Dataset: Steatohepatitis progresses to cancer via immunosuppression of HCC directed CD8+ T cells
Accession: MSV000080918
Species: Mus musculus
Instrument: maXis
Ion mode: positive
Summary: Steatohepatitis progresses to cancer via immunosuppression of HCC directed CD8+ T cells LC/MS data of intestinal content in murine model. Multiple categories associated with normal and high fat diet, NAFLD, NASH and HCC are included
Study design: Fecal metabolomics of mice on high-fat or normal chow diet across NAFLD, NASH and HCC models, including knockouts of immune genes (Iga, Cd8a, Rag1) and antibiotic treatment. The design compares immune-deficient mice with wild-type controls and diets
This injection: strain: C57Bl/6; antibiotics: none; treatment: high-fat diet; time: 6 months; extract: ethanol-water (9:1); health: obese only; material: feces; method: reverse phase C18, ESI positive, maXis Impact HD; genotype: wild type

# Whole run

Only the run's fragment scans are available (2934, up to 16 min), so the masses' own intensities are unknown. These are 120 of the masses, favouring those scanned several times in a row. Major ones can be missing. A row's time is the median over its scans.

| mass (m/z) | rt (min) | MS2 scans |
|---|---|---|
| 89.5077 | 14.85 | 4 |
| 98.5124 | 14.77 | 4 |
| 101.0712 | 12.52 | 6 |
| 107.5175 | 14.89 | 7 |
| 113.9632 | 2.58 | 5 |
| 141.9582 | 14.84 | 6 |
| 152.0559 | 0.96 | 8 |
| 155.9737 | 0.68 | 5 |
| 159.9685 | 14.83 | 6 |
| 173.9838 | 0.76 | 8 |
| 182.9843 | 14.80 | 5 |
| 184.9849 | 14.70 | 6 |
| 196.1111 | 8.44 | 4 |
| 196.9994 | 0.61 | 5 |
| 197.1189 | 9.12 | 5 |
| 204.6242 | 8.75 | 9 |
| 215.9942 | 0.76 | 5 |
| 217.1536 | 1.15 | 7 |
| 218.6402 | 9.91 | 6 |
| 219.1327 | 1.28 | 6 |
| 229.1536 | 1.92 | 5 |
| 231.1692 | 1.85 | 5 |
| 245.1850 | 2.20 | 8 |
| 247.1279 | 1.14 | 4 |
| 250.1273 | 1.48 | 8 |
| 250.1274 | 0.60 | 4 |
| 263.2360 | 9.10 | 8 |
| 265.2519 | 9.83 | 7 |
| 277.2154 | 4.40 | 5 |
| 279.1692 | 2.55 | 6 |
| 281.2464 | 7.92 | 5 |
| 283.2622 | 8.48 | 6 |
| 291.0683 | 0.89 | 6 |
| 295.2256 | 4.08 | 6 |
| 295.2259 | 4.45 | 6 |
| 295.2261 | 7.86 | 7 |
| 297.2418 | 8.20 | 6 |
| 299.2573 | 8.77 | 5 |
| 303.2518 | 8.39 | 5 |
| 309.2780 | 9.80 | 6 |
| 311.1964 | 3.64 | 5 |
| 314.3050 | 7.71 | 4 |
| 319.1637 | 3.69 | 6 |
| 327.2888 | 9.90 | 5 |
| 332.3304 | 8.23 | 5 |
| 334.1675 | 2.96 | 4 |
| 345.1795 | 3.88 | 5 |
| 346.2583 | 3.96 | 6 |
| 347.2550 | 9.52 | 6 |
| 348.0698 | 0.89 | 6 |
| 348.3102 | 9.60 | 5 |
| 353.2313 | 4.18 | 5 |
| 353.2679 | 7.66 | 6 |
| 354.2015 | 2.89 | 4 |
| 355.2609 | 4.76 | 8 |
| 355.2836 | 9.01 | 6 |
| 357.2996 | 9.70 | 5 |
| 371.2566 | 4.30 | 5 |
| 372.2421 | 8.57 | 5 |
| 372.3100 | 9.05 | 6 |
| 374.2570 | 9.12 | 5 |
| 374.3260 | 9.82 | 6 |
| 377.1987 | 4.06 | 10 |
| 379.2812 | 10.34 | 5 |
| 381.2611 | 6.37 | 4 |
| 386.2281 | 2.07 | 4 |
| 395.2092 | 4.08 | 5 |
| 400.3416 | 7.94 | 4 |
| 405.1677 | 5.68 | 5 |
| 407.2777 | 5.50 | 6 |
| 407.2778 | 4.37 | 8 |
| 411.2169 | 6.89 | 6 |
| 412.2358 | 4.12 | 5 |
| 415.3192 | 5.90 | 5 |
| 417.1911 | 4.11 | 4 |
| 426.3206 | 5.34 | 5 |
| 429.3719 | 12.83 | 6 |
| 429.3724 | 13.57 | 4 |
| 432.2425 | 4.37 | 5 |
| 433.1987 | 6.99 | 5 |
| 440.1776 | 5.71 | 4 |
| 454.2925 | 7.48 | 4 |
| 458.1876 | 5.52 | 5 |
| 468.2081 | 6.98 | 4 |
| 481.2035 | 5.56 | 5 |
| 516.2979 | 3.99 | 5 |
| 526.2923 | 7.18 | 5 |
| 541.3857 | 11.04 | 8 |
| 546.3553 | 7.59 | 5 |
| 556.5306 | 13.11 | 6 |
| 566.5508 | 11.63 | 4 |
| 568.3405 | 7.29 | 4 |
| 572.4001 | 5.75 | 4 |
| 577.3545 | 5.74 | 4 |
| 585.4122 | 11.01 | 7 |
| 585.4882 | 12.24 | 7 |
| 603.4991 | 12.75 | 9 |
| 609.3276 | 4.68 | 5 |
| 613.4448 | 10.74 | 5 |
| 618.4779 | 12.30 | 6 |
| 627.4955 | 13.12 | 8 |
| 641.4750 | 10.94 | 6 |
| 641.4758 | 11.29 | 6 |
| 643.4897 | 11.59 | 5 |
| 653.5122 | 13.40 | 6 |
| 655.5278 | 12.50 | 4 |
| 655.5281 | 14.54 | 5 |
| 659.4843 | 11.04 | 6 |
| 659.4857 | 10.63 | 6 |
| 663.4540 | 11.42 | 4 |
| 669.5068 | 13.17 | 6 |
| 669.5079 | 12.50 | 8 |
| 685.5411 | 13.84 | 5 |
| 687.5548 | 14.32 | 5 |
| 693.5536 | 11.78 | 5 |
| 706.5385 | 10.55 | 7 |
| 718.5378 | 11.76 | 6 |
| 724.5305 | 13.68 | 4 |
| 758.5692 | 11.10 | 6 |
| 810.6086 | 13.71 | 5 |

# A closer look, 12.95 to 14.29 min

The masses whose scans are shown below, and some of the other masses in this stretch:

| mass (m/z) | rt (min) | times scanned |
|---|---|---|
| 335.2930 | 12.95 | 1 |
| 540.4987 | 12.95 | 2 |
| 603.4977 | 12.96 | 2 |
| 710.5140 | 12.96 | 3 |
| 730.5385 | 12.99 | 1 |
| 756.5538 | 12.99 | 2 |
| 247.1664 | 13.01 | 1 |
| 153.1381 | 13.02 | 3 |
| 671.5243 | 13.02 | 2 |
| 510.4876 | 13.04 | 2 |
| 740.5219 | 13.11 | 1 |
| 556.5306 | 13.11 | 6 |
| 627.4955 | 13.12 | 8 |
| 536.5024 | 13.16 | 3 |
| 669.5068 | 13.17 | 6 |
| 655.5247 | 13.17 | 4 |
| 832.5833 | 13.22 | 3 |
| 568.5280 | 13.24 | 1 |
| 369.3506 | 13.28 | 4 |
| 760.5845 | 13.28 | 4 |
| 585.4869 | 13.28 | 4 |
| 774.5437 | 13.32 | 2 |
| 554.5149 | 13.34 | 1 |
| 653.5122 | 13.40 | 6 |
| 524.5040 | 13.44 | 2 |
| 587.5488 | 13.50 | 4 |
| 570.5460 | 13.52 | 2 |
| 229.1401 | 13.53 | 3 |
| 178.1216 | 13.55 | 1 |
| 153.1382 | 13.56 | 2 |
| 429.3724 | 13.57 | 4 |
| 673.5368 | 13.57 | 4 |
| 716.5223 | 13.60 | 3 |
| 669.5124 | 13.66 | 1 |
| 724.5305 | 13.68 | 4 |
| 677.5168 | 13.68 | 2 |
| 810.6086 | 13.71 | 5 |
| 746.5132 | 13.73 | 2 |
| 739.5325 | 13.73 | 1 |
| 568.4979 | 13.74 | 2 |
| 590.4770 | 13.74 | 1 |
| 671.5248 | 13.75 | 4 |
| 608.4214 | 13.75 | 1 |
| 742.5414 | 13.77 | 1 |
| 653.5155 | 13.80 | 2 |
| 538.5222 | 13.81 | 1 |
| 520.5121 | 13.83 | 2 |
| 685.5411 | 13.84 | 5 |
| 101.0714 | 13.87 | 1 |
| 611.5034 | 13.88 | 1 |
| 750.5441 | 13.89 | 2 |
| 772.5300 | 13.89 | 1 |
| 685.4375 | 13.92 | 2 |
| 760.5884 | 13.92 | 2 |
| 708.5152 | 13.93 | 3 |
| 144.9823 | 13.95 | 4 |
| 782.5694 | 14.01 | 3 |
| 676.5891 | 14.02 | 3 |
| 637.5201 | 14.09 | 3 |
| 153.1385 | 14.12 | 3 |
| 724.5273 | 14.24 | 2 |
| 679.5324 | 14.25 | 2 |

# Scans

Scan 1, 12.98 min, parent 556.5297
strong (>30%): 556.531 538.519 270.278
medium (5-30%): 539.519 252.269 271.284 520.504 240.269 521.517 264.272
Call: Ion formula C34H70NO4+; adduct and structure open. This scan alone may not settle the call.
Fragment ions: 240.269: C16H34N+; 252.269: C17H34N+; 270.278: C17H36NO+; 538.519: C34H68NO3+ (H2O lost); 556.531: precursor

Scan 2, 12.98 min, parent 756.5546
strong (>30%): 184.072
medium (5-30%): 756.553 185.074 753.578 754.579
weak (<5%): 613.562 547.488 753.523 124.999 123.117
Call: Lipid: PC 34:3 (C42H78NO8P, [M+H]+).
Fragment ions: 184.072: C5H15NO4P+; 756.553: precursor

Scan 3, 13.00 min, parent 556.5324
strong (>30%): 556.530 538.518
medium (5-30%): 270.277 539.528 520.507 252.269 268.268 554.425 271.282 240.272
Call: C34H70NO4+; most likely C34H69NO4 as [M+H]+. No structure assigned.
Fragment ions: 252.269: C17H34N+; 270.277: C17H36NO+; 520.507: C34H66NO2+ (2 H2O lost); 538.518: C34H68NO3+ (H2O lost); 556.530: precursor

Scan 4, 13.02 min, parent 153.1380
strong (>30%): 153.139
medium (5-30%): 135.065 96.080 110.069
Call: Ion formula C9H17N2+; adduct and structure open.

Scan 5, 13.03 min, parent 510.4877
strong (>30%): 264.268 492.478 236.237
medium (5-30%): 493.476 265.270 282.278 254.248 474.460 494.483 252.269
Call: Fragments are those of a ceramide. Mass fits Cer 32:1;O2, C32H63NO3, as [M+H]+. Sum composition; the individual chains are not resolved.
Fragment ions: 236.237: C16H30N+; 252.269: C17H34N+; 254.248: C16H32NO+; 264.268: C18H34N+; 282.278: C18H36NO+; 492.478: C32H62NO2+ (H2O lost)

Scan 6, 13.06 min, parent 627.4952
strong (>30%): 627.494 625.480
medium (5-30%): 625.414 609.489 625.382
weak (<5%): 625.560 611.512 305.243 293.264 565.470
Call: Ion formula probably C40H67O5+. This scan alone may not settle the call.

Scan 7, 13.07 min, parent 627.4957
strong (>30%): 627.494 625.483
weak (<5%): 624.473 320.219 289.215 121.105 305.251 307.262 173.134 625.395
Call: Ion formula probably C40H67O5+.

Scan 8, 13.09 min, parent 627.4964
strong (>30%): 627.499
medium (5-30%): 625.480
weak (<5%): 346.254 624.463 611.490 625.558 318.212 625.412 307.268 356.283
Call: Ion formula probably C40H67O5+.

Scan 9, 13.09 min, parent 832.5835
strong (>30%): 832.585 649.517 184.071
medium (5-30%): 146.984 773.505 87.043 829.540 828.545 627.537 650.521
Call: C48H83NO8P+; most likely C48H82NO8P as [M+H]+. No structure assigned. Likely class: Glycerophospholipids.
Fragment ions: 87.043: C4H7O2+; 146.984: C4H4O4P+; 773.505: C45H74O8P+ (C3H9N lost); 832.585: precursor

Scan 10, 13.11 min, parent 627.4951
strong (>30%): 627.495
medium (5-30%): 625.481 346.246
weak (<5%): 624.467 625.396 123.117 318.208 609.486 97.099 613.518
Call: Ion formula probably C40H67O5+. This scan alone may not settle the call.

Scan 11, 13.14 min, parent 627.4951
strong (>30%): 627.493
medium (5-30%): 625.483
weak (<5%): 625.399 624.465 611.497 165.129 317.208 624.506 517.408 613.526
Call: Ion formula probably C40H67O5+. This scan alone may not settle the call.

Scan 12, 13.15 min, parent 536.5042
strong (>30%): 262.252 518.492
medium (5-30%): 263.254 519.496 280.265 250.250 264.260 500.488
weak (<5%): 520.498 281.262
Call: C34H66NO3+; most likely C34H65NO3 as [M+H]+. No structure assigned. This scan alone may not settle the call.
Fragment ions: 262.252: C18H32N+; 518.492: C34H64NO2+ (H2O lost)

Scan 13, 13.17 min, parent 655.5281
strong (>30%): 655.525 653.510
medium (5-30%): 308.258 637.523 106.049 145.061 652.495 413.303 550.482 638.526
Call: Ion formula probably C37H71N2O7+. This scan alone may not settle the call.

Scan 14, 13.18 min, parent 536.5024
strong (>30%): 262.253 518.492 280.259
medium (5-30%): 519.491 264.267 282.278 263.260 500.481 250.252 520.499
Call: C34H66NO3+; most likely C34H65NO3 as [M+H]+. No structure assigned.
Fragment ions: 250.252: C17H32N+; 262.253: C18H32N+; 264.267: C18H34N+; 282.278: C18H36NO+; 500.481: C34H62NO+ (2 H2O lost); 518.492: C34H64NO2+ (H2O lost)

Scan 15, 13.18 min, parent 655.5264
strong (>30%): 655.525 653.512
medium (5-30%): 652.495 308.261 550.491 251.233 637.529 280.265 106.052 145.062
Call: Ion formula C37H71N2O7+; adduct and structure open. This scan alone may not settle the call.

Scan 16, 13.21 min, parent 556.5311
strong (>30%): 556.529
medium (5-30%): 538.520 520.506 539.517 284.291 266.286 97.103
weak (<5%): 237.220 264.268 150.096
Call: Ion formula probably C34H70NO4+.

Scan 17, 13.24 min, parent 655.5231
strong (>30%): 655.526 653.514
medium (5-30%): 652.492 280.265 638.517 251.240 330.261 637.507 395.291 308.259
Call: Ion formula C37H71N2O7+; adduct and structure open. This scan alone may not settle the call.

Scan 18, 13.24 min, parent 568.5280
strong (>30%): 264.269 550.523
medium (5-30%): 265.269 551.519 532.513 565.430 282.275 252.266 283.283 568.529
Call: Ion formula C35H70NO4+; adduct and structure open. This scan alone may not settle the call.

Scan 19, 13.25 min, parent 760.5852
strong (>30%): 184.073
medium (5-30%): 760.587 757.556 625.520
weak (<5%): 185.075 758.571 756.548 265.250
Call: Fragments are those of a phosphatidylcholine. Mass fits PC 34:1, C42H82NO8P, as [M+H]+. Only the total of carbons and double bonds is known.
Fragment ions: 184.073: C5H15NO4P+; 625.520: C41H69O4+; 760.587: precursor

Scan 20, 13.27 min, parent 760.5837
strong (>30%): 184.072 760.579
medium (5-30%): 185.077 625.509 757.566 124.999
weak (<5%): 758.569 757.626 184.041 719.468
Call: Lipid: PC 34:1 (C42H82NO8P, [M+H]+).
Fragment ions: 124.999: C2H6O4P+; 184.072: C5H15NO4P+; 760.579: precursor

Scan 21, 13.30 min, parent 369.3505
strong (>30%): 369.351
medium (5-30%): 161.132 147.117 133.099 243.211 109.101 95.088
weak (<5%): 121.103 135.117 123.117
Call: Ion formula C27H45+; adduct and structure open.
Ranked candidates for C27H46O [M+H-H2O]+: Cholesterol, CC(C)CCCC(C)C1CCC2C3CC=C4CC(O)CCC4(C)C3CCC12C: 0.10; CC(C)CCCC(C)C1CCC2C3CC(O)C45CC4CCC5(C)C3CCC12C: 0.08; CC(C)CCCC(C)C1CCC2C3C(O)CC4=CCCCC4(C)C3CCC12C: 0.08; CC(C)C(C)CCCC1CCC2C3CC=C4CC(O)CCC4(C)C3CCC12C: 0.03; something else: 0.71
Fragment ions: 109.101: C8H13+; 123.117: C9H15+; 135.117: C10H15+; 147.117: C11H15+; 161.132: C12H17+; 243.211: C18H27+ (C9H18 lost); 369.351: precursor

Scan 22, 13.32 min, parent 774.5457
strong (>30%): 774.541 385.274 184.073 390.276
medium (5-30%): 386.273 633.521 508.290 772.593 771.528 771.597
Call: Ion formula C45H77NO7P+; adduct and structure open. Likely class: Glycerophospholipids.
Fragment ions: 184.073: C5H15NO4P+; 385.274: C25H37O3+

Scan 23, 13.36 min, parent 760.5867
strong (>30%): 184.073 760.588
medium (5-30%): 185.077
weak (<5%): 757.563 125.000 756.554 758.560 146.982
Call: C42H83NO8P+; most likely C42H82NO8P as [M+H]+. No structure assigned. Likely class: Glycerophospholipids.
Fragment ions: 125.000: C2H6O4P+; 184.073: C5H15NO4P+; 760.588: precursor

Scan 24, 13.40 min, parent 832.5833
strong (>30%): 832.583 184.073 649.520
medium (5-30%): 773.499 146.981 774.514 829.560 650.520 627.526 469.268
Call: Lipid PC 40:7 (C48H82NO8P, [M+H]+); chains and positions are not fixed.
Fragment ions: 184.073: C5H15NO4P+; 469.268: C25H42O6P+; 774.514: C45H75O8P+•; 832.583: precursor

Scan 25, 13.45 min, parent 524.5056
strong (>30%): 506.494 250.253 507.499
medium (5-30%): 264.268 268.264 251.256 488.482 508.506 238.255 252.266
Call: C33H66NO3+; most likely C33H65NO3 as [M+H]+. No structure assigned.
Fragment ions: 250.253: C17H32N+; 264.268: C18H34N+; 488.482: C33H62NO+ (2 H2O lost); 506.494: C33H64NO2+ (H2O lost)

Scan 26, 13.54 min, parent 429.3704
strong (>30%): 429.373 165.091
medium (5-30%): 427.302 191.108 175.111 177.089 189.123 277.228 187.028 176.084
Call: Ion formula C29H49O2+; adduct and structure open.
Fragment ions: 165.091: C10H13O2+; 175.111: C12H15O+; 429.373: precursor

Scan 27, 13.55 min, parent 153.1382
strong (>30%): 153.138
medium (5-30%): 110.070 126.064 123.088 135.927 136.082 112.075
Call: Ion formula C9H17N2+; adduct and structure open. This scan alone may not settle the call.

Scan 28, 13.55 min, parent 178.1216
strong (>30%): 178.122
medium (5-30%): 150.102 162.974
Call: Ion formula C11H16NO+; adduct and structure open. This scan alone may not settle the call.

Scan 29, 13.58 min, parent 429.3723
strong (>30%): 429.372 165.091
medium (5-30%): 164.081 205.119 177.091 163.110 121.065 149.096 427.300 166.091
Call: Ion formula C29H49O2+; adduct and structure open. This scan alone may not settle the call.
Fragment ions: 121.065: C8H9O+; 149.096: C10H13O+; 163.110: C11H15O+; 165.091: C10H13O2+; 177.091: C11H13O2+; 429.372: precursor

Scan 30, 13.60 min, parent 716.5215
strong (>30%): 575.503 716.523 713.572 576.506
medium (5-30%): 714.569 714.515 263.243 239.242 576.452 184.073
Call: Ion formula C39H75NO8P+; adduct and structure open.

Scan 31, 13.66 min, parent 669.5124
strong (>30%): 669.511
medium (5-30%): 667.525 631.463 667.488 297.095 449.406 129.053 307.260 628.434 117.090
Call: Unknown.

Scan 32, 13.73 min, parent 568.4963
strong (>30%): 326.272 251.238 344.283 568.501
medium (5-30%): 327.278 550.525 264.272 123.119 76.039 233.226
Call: Low-mass fragments fit 76.039 C2H6NO2+.

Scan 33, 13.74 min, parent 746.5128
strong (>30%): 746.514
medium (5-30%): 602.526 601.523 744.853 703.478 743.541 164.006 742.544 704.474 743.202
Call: Ion formula probably C43H73NO7P+. This scan alone may not settle the call.

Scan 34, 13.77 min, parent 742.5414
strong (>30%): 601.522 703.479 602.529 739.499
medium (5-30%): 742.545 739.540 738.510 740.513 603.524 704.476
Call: Precursor loses C2H8NO4P to 601.522.

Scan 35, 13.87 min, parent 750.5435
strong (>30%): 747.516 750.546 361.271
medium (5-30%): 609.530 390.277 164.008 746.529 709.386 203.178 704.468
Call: Ion formula probably C43H77NO7P+.

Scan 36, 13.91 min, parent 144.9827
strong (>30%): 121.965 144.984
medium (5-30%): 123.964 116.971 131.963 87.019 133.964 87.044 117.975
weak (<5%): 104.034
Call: Reads as inorganic or metal-containing ion.

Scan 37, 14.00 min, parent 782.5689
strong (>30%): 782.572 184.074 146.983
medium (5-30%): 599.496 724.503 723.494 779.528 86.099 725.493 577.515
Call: Ion formula probably C44H81NO8P+.
Fragment ions: 184.074: C5H15NO4P+; 577.515: C37H69O4+; 723.494: C41H72O8P+ (C3H9N lost); 724.503: C41H73O8P+•; 725.493: C40H72NO8P+•; 782.572: precursor

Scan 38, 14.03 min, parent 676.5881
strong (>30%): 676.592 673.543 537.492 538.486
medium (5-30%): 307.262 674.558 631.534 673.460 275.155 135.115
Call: Unassigned.

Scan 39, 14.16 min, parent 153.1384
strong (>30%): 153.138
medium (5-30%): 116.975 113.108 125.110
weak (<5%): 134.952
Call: Ion formula C9H17N2+; adduct and structure open.

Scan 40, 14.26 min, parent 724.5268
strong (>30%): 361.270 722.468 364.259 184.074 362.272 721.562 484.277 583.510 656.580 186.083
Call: Ion formula probably C41H75NO7P+.

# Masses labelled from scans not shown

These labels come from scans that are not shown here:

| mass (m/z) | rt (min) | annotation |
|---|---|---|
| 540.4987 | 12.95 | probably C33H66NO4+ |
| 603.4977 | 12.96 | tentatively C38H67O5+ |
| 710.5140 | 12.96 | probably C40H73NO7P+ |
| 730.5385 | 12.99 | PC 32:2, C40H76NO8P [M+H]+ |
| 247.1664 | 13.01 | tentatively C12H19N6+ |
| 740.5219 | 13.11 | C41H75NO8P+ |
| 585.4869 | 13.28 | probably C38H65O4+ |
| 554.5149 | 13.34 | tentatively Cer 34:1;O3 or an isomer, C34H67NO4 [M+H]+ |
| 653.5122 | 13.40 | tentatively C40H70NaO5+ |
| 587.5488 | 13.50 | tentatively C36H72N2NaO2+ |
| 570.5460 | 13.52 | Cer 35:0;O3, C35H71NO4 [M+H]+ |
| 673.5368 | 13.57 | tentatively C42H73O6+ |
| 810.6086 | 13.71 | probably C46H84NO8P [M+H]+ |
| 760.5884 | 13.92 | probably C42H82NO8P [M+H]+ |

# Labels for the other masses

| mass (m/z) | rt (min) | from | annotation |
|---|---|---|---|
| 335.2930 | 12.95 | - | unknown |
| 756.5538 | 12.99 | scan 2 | PC 34:3, C42H78NO8P [M+H]+ |
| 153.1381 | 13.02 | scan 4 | probably C9H17N2+ |
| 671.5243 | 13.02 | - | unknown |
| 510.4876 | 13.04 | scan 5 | Cer 32:1;O2, C32H63NO3 [M+H]+ |
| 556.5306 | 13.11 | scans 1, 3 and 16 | probably C34H69NO4 [M+H]+ |
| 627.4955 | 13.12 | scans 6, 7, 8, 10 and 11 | tentatively C40H67O5+ |
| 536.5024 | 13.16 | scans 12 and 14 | probably C34H65NO3 [M+H]+ |
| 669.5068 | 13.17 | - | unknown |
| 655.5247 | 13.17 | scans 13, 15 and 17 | tentatively C37H71N2O7+ |
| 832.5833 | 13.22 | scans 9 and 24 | PC 40:7, C48H82NO8P [M+H]+ |
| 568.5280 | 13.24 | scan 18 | probably C35H70NO4+ |
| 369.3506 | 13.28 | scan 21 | C27H45+ |
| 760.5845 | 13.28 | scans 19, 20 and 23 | PC 34:1, C42H82NO8P [M+H]+ |
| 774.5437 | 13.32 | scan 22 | C45H77NO7P+ |
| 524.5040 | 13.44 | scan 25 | probably C33H65NO3 [M+H]+ |
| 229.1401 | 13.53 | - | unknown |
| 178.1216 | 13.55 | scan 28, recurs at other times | probably C11H16NO+ (perhaps background, or a peak's tail) |
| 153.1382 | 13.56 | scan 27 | probably C9H17N2+ |
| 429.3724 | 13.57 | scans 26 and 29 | C29H49O2+ |
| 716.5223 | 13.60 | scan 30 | probably C39H75NO8P+ |
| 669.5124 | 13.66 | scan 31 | unknown |
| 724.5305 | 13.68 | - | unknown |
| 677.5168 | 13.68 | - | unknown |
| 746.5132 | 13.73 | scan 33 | tentatively C43H73NO7P+ |
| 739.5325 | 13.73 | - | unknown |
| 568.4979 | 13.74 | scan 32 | unknown |
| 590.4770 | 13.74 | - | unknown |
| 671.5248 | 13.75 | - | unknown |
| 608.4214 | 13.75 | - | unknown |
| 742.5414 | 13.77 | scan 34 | unknown |
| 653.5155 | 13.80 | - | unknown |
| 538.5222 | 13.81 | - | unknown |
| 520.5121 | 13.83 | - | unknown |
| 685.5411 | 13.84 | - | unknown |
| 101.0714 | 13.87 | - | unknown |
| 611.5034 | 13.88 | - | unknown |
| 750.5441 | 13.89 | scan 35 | tentatively C43H77NO7P+ |
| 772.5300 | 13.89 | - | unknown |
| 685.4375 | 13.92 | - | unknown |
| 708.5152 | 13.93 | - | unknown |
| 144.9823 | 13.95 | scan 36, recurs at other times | probably an inorganic or metal-containing ion (perhaps background, or a peak's tail) |
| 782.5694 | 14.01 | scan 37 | tentatively C44H81NO8P+ |
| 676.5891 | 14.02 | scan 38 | unknown |
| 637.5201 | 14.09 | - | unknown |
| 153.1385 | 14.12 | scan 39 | probably C9H17N2+ |
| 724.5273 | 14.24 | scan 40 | tentatively C41H75NO7P+ |
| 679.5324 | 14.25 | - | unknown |